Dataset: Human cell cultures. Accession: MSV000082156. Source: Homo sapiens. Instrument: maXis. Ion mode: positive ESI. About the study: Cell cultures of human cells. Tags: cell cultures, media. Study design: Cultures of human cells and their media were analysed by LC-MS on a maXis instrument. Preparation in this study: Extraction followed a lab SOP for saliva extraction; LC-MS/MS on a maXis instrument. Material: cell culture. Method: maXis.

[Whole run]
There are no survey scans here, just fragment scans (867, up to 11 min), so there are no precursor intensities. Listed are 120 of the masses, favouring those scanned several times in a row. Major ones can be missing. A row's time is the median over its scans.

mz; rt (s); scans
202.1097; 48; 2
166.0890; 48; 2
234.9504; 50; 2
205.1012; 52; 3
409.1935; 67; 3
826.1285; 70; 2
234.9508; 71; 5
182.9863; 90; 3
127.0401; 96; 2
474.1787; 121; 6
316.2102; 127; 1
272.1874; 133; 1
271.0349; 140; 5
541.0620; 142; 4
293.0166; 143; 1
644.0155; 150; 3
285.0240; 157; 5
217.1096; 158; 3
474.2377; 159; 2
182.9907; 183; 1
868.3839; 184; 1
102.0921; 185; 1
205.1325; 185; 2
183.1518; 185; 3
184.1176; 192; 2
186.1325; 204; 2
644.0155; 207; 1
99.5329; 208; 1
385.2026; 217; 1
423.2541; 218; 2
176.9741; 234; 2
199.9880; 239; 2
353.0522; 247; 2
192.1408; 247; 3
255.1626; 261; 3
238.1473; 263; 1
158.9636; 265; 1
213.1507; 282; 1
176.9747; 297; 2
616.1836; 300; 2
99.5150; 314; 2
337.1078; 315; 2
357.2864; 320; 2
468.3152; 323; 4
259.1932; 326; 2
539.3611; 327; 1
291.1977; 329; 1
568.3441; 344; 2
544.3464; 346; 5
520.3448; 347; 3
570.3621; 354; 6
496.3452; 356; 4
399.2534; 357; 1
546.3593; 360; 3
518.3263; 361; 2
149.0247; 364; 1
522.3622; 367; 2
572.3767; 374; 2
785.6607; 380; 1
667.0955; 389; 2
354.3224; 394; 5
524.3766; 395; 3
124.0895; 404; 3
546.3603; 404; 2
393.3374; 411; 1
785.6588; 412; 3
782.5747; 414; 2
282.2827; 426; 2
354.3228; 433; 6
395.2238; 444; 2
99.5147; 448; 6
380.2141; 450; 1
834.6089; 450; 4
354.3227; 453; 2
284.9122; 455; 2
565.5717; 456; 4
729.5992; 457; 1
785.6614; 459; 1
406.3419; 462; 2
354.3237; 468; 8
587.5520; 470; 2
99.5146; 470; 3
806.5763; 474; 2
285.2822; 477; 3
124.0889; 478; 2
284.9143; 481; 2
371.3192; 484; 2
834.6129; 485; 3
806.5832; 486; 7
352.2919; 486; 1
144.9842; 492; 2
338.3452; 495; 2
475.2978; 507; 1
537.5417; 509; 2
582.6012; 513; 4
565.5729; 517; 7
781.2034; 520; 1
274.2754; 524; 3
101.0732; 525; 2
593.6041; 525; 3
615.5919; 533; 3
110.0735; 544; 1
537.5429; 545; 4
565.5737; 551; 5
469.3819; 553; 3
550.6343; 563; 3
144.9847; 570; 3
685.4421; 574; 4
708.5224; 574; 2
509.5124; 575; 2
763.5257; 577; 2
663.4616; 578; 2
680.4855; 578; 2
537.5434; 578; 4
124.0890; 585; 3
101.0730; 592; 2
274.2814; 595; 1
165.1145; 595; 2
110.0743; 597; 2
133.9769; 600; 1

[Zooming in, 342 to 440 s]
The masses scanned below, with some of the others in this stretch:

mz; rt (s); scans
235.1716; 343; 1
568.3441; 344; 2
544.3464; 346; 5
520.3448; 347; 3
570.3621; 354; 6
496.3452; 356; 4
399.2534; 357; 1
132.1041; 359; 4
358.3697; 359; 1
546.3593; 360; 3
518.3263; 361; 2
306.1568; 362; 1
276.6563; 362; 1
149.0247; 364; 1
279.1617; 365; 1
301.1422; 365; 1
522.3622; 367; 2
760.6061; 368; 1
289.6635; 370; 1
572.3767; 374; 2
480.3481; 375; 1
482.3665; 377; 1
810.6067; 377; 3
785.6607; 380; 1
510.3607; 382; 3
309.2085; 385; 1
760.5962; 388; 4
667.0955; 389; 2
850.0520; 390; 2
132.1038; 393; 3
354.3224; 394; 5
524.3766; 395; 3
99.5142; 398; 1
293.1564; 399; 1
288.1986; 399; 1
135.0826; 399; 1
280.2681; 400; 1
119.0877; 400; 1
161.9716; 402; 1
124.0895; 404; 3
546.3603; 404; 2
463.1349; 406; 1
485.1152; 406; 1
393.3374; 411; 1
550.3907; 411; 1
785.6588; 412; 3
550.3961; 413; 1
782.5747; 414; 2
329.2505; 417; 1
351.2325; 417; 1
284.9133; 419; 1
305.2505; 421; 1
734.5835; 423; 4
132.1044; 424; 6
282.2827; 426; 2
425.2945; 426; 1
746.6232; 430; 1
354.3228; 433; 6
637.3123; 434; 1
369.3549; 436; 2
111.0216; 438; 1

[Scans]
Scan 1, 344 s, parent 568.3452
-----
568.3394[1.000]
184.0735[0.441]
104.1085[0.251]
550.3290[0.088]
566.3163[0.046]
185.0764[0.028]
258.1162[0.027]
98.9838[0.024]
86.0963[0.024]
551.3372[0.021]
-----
[M+H]+ of LPC 22:6, C30H50NO7P (rule-based lipid annotation).
Peak assignments:
  86.0963 C5H12N+
  98.9838 H4O4P+
  104.1085 C5H14NO+
  184.0735 C5H15NO4P+
  258.1162 C15H16NO3+
  550.3290 C30H49NO6P+ loss of H2O
  568.3394 precursor

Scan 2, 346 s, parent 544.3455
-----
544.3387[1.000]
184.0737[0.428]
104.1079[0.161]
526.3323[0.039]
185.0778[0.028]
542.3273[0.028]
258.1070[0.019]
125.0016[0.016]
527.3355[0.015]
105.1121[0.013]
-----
Lipid: LPC 20:4 (C28H50NO7P, [M+H]+). The chain is known only by its carbons and double bonds.
Peak assignments:
  104.1079 C5H14NO+
  184.0737 C5H15NO4P+
  526.3323 C28H49NO6P+ loss of H2O
  544.3387 precursor

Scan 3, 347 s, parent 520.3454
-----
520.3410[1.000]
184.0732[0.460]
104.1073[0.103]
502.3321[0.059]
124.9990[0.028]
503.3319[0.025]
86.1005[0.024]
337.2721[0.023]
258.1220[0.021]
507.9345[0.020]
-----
Fragments are those of a lysophosphatidylcholine. Mass fits LPC 18:2, C26H50NO7P, as [M+H]+.
Peak assignments:
  104.1073 C5H14NO+
  124.9990 C2H6O4P+
  184.0732 C5H15NO4P+
  337.2721 C21H37O3+ loss of C5H14NO4P
  502.3321 C26H49NO6P+ loss of H2O
  520.3410 precursor

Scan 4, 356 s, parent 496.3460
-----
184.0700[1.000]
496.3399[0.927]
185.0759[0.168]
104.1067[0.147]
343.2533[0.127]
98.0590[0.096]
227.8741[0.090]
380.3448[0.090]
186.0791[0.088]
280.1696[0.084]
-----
Ion formula probably C24H51NO7P+.

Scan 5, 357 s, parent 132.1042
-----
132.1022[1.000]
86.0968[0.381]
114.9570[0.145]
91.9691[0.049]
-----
C6H14NO2+; most likely C6H13NO2 as [M+H]+. No structure assigned.
Peak assignments:
  86.0968 C5H12N+ loss of CH2O2
  132.1022 precursor
Ranked candidates for C6H13NO2 [M+H]+:
  Isoleucine, CCC(C)C(N)C(=O)O: 0.23
  Leucine, CC(C)CC(N)C(=O)O: 0.03
  something else: 0.74

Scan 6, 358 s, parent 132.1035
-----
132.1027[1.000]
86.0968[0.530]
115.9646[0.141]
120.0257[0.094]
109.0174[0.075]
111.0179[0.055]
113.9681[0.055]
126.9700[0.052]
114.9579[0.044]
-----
C6H14NO2+; most likely C6H13NO2 as [M+H]+. No structure assigned. Likely class: Carboxylic acids and derivatives.
Peak assignments:
  86.0968 C5H12N+ loss of CH2O2
  132.1027 precursor
Ranked candidates for C6H13NO2 [M+H]+:
  Leucine, CC(C)CC(N)C(=O)O: 0.49
  Isoleucine, CCC(C)C(N)C(=O)O: 0.07
  something else: 0.44

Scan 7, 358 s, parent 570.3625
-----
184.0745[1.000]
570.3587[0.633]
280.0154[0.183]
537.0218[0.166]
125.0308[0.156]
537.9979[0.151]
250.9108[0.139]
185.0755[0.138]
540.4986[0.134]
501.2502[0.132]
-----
Ion formula probably C30H53NO7P+.

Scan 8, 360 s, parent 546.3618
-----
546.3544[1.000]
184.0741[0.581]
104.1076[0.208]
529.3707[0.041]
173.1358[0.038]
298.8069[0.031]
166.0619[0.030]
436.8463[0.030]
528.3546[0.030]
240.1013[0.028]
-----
Level 3: LPC 20:3 | C28H52NO7P | [M+H]+.
Peak assignments:
  104.1076 C5H14NO+
  166.0619 C5H13NO3P+
  184.0741 C5H15NO4P+
  546.3544 precursor

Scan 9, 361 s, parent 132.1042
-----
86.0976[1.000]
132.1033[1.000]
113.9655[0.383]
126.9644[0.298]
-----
C6H14NO2+; most likely C6H13NO2 as [M+H]+. No structure assigned. Likely class: Carboxylic acids and derivatives. This scan alone may not settle the call.
Peak assignments:
  86.0976 C5H12N+ loss of CH2O2
  132.1033 precursor
Ranked candidates for C6H13NO2 [M+H]+:
  Leucine, CC(C)CC(N)C(=O)O: 0.44
  Isoleucine, CCC(C)C(N)C(=O)O: 0.09
  something else: 0.47

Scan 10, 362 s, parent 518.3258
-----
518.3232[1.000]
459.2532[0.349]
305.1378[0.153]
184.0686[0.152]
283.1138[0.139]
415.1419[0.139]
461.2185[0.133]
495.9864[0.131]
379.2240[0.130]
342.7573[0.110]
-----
The ion is C24H50NNaO7P+. This scan alone may not settle the call.

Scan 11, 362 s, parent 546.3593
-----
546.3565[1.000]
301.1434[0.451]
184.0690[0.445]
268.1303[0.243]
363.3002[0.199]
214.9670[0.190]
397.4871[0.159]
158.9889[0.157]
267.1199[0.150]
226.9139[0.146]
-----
The ion is C28H53NO7P+. This scan alone may not settle the call.

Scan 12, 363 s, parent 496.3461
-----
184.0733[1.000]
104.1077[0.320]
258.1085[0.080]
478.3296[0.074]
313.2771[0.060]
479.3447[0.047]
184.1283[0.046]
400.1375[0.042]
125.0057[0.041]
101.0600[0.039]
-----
lysophosphatidylcholine; LPC 16:0; C24H50NO7P; [M+H]+.
Peak assignments:
  104.1077 C5H14NO+
  184.0733 C5H15NO4P+
  258.1085 C8H21NO6P+
  313.2771 C19H37O3+ loss of C5H14NO4P
  478.3296 C24H49NO6P+ loss of H2O

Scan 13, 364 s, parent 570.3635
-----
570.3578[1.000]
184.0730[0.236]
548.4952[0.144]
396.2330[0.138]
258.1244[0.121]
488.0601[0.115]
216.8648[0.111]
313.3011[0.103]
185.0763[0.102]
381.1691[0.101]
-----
Ion formula probably C30H53NO7P+. This scan alone may not settle the call.

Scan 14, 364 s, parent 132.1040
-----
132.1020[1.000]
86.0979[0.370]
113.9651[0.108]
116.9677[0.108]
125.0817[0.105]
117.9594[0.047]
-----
C6H14NO2+; most likely C6H13NO2 as [M+H]+. No structure assigned.
Peak assignments:
  86.0979 C5H12N+ loss of CH2O2
  132.1020 precursor
Ranked candidates for C6H13NO2 [M+H]+:
  Isoleucine, CCC(C)C(N)C(=O)O: 0.22
  Leucine, CC(C)CC(N)C(=O)O: 0.03
  something else: 0.75

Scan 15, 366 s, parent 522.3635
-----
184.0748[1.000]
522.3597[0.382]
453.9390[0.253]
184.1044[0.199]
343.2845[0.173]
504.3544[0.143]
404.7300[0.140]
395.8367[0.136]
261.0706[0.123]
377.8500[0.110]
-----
Ion formula probably C26H53NO7P+.

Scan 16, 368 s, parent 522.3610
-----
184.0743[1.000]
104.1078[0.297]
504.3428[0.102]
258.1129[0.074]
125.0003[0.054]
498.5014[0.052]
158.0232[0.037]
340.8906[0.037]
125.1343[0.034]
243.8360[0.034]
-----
[M+H]+ of LPC 18:1, C26H52NO7P (rule-based lipid annotation).
Peak assignments:
  104.1078 C5H14NO+
  125.0003 C2H6O4P+
  184.0743 C5H15NO4P+
  504.3428 C26H51NO6P+ loss of H2O

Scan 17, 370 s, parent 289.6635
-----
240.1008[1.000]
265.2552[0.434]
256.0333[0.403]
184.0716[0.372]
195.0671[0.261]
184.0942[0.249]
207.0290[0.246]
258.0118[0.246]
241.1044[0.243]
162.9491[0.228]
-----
Not annotated.

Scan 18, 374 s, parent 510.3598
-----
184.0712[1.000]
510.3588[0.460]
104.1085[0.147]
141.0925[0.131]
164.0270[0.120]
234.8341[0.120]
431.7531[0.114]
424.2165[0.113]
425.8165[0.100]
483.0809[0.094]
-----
Ion formula probably C25H53NO7P+.

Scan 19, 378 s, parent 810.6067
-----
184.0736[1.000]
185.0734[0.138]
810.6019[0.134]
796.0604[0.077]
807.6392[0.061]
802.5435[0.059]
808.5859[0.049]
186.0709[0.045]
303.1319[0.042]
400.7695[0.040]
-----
C46H85NO8P+; most likely C46H84NO8P as [M+H]+. No structure assigned. Likely class: Glycerophospholipids.
Peak assignments:
  184.0736 C5H15NO4P+
  810.6019 precursor

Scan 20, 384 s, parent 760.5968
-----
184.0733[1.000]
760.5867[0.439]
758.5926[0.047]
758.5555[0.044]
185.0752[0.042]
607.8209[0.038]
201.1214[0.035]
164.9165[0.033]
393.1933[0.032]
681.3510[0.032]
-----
C42H83NO8P+; most likely C42H82NO8P as [M+H]+. No structure assigned. Likely class: Glycerophospholipids. This scan alone may not settle the call.
Peak assignments:
  184.0733 C5H15NO4P+
  760.5867 precursor

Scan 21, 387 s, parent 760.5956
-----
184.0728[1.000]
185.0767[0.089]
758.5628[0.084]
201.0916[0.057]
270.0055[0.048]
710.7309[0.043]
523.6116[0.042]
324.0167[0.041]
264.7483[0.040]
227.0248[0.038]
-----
Tentatively the lipid PC 34:1 (C42H82NO8P, [M+H]+).
Peak assignments:
  184.0728 C5H15NO4P+

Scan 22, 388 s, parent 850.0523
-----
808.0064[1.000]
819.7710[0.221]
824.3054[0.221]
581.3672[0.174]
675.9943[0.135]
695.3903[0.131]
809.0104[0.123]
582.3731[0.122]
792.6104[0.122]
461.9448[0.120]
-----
Losses from the precursor: C3H6 to 808.0064.

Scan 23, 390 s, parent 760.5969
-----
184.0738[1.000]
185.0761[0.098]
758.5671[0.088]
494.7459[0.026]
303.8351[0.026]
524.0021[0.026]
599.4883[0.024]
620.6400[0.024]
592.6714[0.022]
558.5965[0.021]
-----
C42H83NO8P+; most likely C42H82NO8P as [M+H]+. No structure assigned. Likely class: Glycerophospholipids. This scan alone may not settle the call.
Peak assignments:
  184.0738 C5H15NO4P+

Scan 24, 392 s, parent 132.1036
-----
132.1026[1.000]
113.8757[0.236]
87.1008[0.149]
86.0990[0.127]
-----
Ion formula probably C6H14NO2+.

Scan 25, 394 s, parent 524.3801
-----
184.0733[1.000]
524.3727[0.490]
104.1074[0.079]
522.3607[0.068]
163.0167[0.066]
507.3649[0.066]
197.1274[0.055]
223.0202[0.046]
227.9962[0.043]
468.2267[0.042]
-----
The ion is C26H55NO7P+. Likely class: Glycerophospholipids. This scan alone may not settle the call.
Peak assignments:
  104.1074 C5H14NO+
  184.0733 C5H15NO4P+
  524.3727 precursor

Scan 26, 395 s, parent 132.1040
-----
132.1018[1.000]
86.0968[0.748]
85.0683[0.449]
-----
C6H14NO2+; most likely C6H13NO2 as [M+H]+. No structure assigned. Likely class: Carboxylic acids and derivatives. This scan alone may not settle the call.
Peak assignments:
  86.0968 C5H12N+ loss of CH2O2
  132.1018 precursor
Ranked candidates for C6H13NO2 [M+H]+:
  Leucine, CC(C)CC(N)C(=O)O: 0.12
  Isoleucine, CCC(C)C(N)C(=O)O: 0.06
  something else: 0.82

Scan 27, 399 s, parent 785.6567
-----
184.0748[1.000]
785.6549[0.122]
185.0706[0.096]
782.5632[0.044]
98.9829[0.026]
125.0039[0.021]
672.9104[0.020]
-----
sphingomyelin; SM 40:2;O2; C45H89N2O6P; [M+H]+.

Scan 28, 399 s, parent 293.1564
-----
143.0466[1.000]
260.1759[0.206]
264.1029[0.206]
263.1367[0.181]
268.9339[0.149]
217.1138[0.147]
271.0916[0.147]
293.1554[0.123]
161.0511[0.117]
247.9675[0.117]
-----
The ion is C18H22NaO2+. This ion alone may not settle the call. Much of the strong signal is not assigned to this ion.

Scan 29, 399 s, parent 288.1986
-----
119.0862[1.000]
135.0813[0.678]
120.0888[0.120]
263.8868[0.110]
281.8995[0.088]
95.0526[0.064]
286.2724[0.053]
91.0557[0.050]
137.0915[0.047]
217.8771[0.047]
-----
C18H26NO2+; most likely C18H22O2 as [M+NH4]+. No structure assigned. Likely class: Benzene and substituted derivatives.
Peak assignments:
  91.0557 C7H7+ loss of C11H19NO2
  119.0862 C9H11+ loss of C9H15NO2
  135.0813 C9H11O+ loss of C9H15NO
Ranked candidates for C18H22O2 [M+NH4]+:
  Dicumyl peroxide, CC(C)(OOC(C)(C)c1ccccc1)c1ccccc1: 0.10
  something else: 0.90

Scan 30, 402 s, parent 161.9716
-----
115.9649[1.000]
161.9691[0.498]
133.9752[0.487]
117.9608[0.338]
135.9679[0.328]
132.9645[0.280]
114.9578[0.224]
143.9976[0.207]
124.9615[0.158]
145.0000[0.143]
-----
Losses from the precursor: CO to 133.9752, CH2O2 to 115.9649.

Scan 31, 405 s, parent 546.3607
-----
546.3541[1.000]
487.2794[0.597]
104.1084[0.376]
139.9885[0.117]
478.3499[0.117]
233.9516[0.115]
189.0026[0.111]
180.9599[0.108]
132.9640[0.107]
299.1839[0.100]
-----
Tentatively the lipid LPC 18:0 (C26H54NO7P, [M+Na]+).
Peak assignments:
  104.1084 C5H14NO+
  487.2794 C23H45NaO7P+ loss of C3H9N
  546.3541 precursor

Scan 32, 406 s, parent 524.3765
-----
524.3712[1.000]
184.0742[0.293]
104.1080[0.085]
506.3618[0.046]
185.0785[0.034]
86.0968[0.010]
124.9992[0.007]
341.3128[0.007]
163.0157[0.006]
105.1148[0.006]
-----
lysophosphatidylcholine; LPC 18:0; C26H54NO7P; [M+H]+. The spectrum gives chain length, not branching or attachment site.
Peak assignments:
  104.1080 C5H14NO+
  184.0742 C5H15NO4P+
  506.3618 C26H53NO6P+ loss of H2O
  524.3712 precursor

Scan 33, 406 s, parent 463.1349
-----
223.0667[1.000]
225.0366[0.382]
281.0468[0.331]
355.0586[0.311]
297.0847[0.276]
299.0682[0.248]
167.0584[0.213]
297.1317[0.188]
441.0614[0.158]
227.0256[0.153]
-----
Tentative formulas, best first: C16H23N4O12+ 0.14.

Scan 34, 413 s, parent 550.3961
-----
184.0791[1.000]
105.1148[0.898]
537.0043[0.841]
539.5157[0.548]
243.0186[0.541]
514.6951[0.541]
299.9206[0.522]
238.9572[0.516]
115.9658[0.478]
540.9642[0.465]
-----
The ion is C28H57NO7P+. This scan alone may not settle the call. Much of the strong signal is not assigned to this ion.

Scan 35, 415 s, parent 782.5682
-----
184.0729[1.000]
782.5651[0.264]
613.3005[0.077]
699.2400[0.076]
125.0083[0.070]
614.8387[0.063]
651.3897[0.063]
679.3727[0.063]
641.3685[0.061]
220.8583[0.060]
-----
Tentatively the lipid PC 36:4 (C44H80NO8P, [M+H]+).
Peak assignments:
  184.0729 C5H15NO4P+
  782.5651 precursor

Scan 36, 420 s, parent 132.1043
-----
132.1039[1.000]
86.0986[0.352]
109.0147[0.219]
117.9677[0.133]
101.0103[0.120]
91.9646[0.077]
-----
Ion formula probably C6H14NO2+. This scan alone may not settle the call.

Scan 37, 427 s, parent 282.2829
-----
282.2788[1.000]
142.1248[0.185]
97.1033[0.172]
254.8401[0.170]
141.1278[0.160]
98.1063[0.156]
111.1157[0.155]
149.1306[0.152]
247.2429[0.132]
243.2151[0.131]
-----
Ion formula probably C18H36NO+. This scan alone may not settle the call.

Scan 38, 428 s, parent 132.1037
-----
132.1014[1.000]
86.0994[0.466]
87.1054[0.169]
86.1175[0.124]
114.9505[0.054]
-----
C6H14NO2+; most likely C6H13NO2 as [M+H]+. No structure assigned.

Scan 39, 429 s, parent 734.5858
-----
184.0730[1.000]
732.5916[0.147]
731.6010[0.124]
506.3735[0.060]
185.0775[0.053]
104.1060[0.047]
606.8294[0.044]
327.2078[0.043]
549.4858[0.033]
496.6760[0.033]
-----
Ion formula probably C39H81N3O7P+.
Peak assignments:
  104.1060 C5H14NO+
  506.3735 C25H53N3O5P+

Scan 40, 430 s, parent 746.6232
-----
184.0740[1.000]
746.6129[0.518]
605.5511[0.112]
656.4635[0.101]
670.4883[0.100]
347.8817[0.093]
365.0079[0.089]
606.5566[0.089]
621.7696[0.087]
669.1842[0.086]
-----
Ion formula probably C41H85N3O6P+.

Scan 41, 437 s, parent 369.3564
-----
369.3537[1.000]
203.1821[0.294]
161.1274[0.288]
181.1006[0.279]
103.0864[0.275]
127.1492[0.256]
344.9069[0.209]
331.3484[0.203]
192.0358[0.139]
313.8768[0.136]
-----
Unassigned.

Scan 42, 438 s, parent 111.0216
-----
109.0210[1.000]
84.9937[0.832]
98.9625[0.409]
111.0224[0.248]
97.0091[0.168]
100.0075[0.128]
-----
Ion formula probably C2H8O3P+. Much of the strong signal is not assigned to this ion.

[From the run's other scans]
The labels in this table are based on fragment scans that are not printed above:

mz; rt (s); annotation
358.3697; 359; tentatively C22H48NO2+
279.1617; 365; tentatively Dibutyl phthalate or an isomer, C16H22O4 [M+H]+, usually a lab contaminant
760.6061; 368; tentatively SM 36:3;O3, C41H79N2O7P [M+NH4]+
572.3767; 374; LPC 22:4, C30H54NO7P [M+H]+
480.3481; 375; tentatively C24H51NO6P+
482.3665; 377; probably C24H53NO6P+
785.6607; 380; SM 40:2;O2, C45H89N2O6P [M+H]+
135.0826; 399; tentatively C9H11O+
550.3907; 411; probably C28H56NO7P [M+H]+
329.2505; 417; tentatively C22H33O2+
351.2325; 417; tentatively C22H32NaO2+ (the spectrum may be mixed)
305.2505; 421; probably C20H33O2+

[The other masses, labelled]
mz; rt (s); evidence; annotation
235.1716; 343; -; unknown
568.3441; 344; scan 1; LPC 22:6, C30H50NO7P [M+H]+
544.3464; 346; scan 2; LPC 20:4, C28H50NO7P [M+H]+
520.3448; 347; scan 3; LPC 18:2, C26H50NO7P [M+H]+
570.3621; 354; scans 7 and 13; tentatively C30H53NO7P+
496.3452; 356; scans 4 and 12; LPC 16:0, C24H50NO7P [M+H]+
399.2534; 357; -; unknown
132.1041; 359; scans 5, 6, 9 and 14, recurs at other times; probably C6H13NO2 [M+H]+ (perhaps background, or a peak's tail)
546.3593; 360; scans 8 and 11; LPC 20:3, C28H52NO7P [M+H]+
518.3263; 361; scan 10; probably C24H50NNaO7P+
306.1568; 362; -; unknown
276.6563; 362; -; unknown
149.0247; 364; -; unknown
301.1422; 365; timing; probably [M+Na]+ of the molecule that gives 279.1617 (tentatively Dibutyl phthalate or an isomer), usually a lab contaminant
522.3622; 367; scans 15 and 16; LPC 18:1, C26H52NO7P [M+H]+
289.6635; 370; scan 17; unknown
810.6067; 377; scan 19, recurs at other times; probably C46H84NO8P [M+H]+ (perhaps background, or a peak's tail)
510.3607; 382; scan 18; tentatively C25H53NO7P+
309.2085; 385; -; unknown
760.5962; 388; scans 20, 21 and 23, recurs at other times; tentatively PC 34:1, C42H82NO8P [M+H]+ (perhaps background, or a peak's tail)
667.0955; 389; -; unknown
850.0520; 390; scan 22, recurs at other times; unknown (perhaps background, or a peak's tail)
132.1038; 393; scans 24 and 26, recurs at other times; probably C6H13NO2 [M+H]+ (perhaps background, or a peak's tail)
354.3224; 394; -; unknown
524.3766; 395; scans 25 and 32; LPC 18:0, C26H54NO7P [M+H]+
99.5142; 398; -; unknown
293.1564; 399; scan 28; probably C18H22NaO2+ (the spectrum may be mixed)
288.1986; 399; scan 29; probably C18H22O2 [M+NH4]+
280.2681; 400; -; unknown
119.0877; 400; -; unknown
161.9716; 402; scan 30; unknown
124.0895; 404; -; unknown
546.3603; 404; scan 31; tentatively LPC 18:0, C26H54NO7P [M+Na]+
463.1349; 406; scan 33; unknown
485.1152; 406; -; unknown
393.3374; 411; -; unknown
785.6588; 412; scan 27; SM 40:2;O2, C45H89N2O6P [M+H]+
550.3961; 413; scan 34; probably C28H57NO7P+ (the spectrum may be mixed)
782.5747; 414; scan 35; tentatively PC 36:4, C44H80NO8P [M+H]+
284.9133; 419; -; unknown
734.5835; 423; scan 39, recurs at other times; tentatively C39H81N3O7P+ (perhaps background, or a peak's tail)
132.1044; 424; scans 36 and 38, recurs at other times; probably C6H13NO2 [M+H]+ (perhaps background, or a peak's tail)
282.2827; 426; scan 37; tentatively C18H36NO+
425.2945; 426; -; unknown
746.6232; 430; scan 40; tentatively C41H85N3O6P+
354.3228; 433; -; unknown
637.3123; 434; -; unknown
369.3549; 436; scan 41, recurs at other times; unknown (perhaps background, or a peak's tail)
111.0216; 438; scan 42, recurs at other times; tentatively C2H8O3P+ (the spectrum may be mixed) (perhaps background, or a peak's tail)

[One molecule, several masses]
- At 365 s, 2 masses probably come from one molecule, tentatively Dibutyl phthalate or an isomer (C16H22O4), usually a lab contaminant: 279.1617 [M+H]+ and 301.1422 [M+Na]+.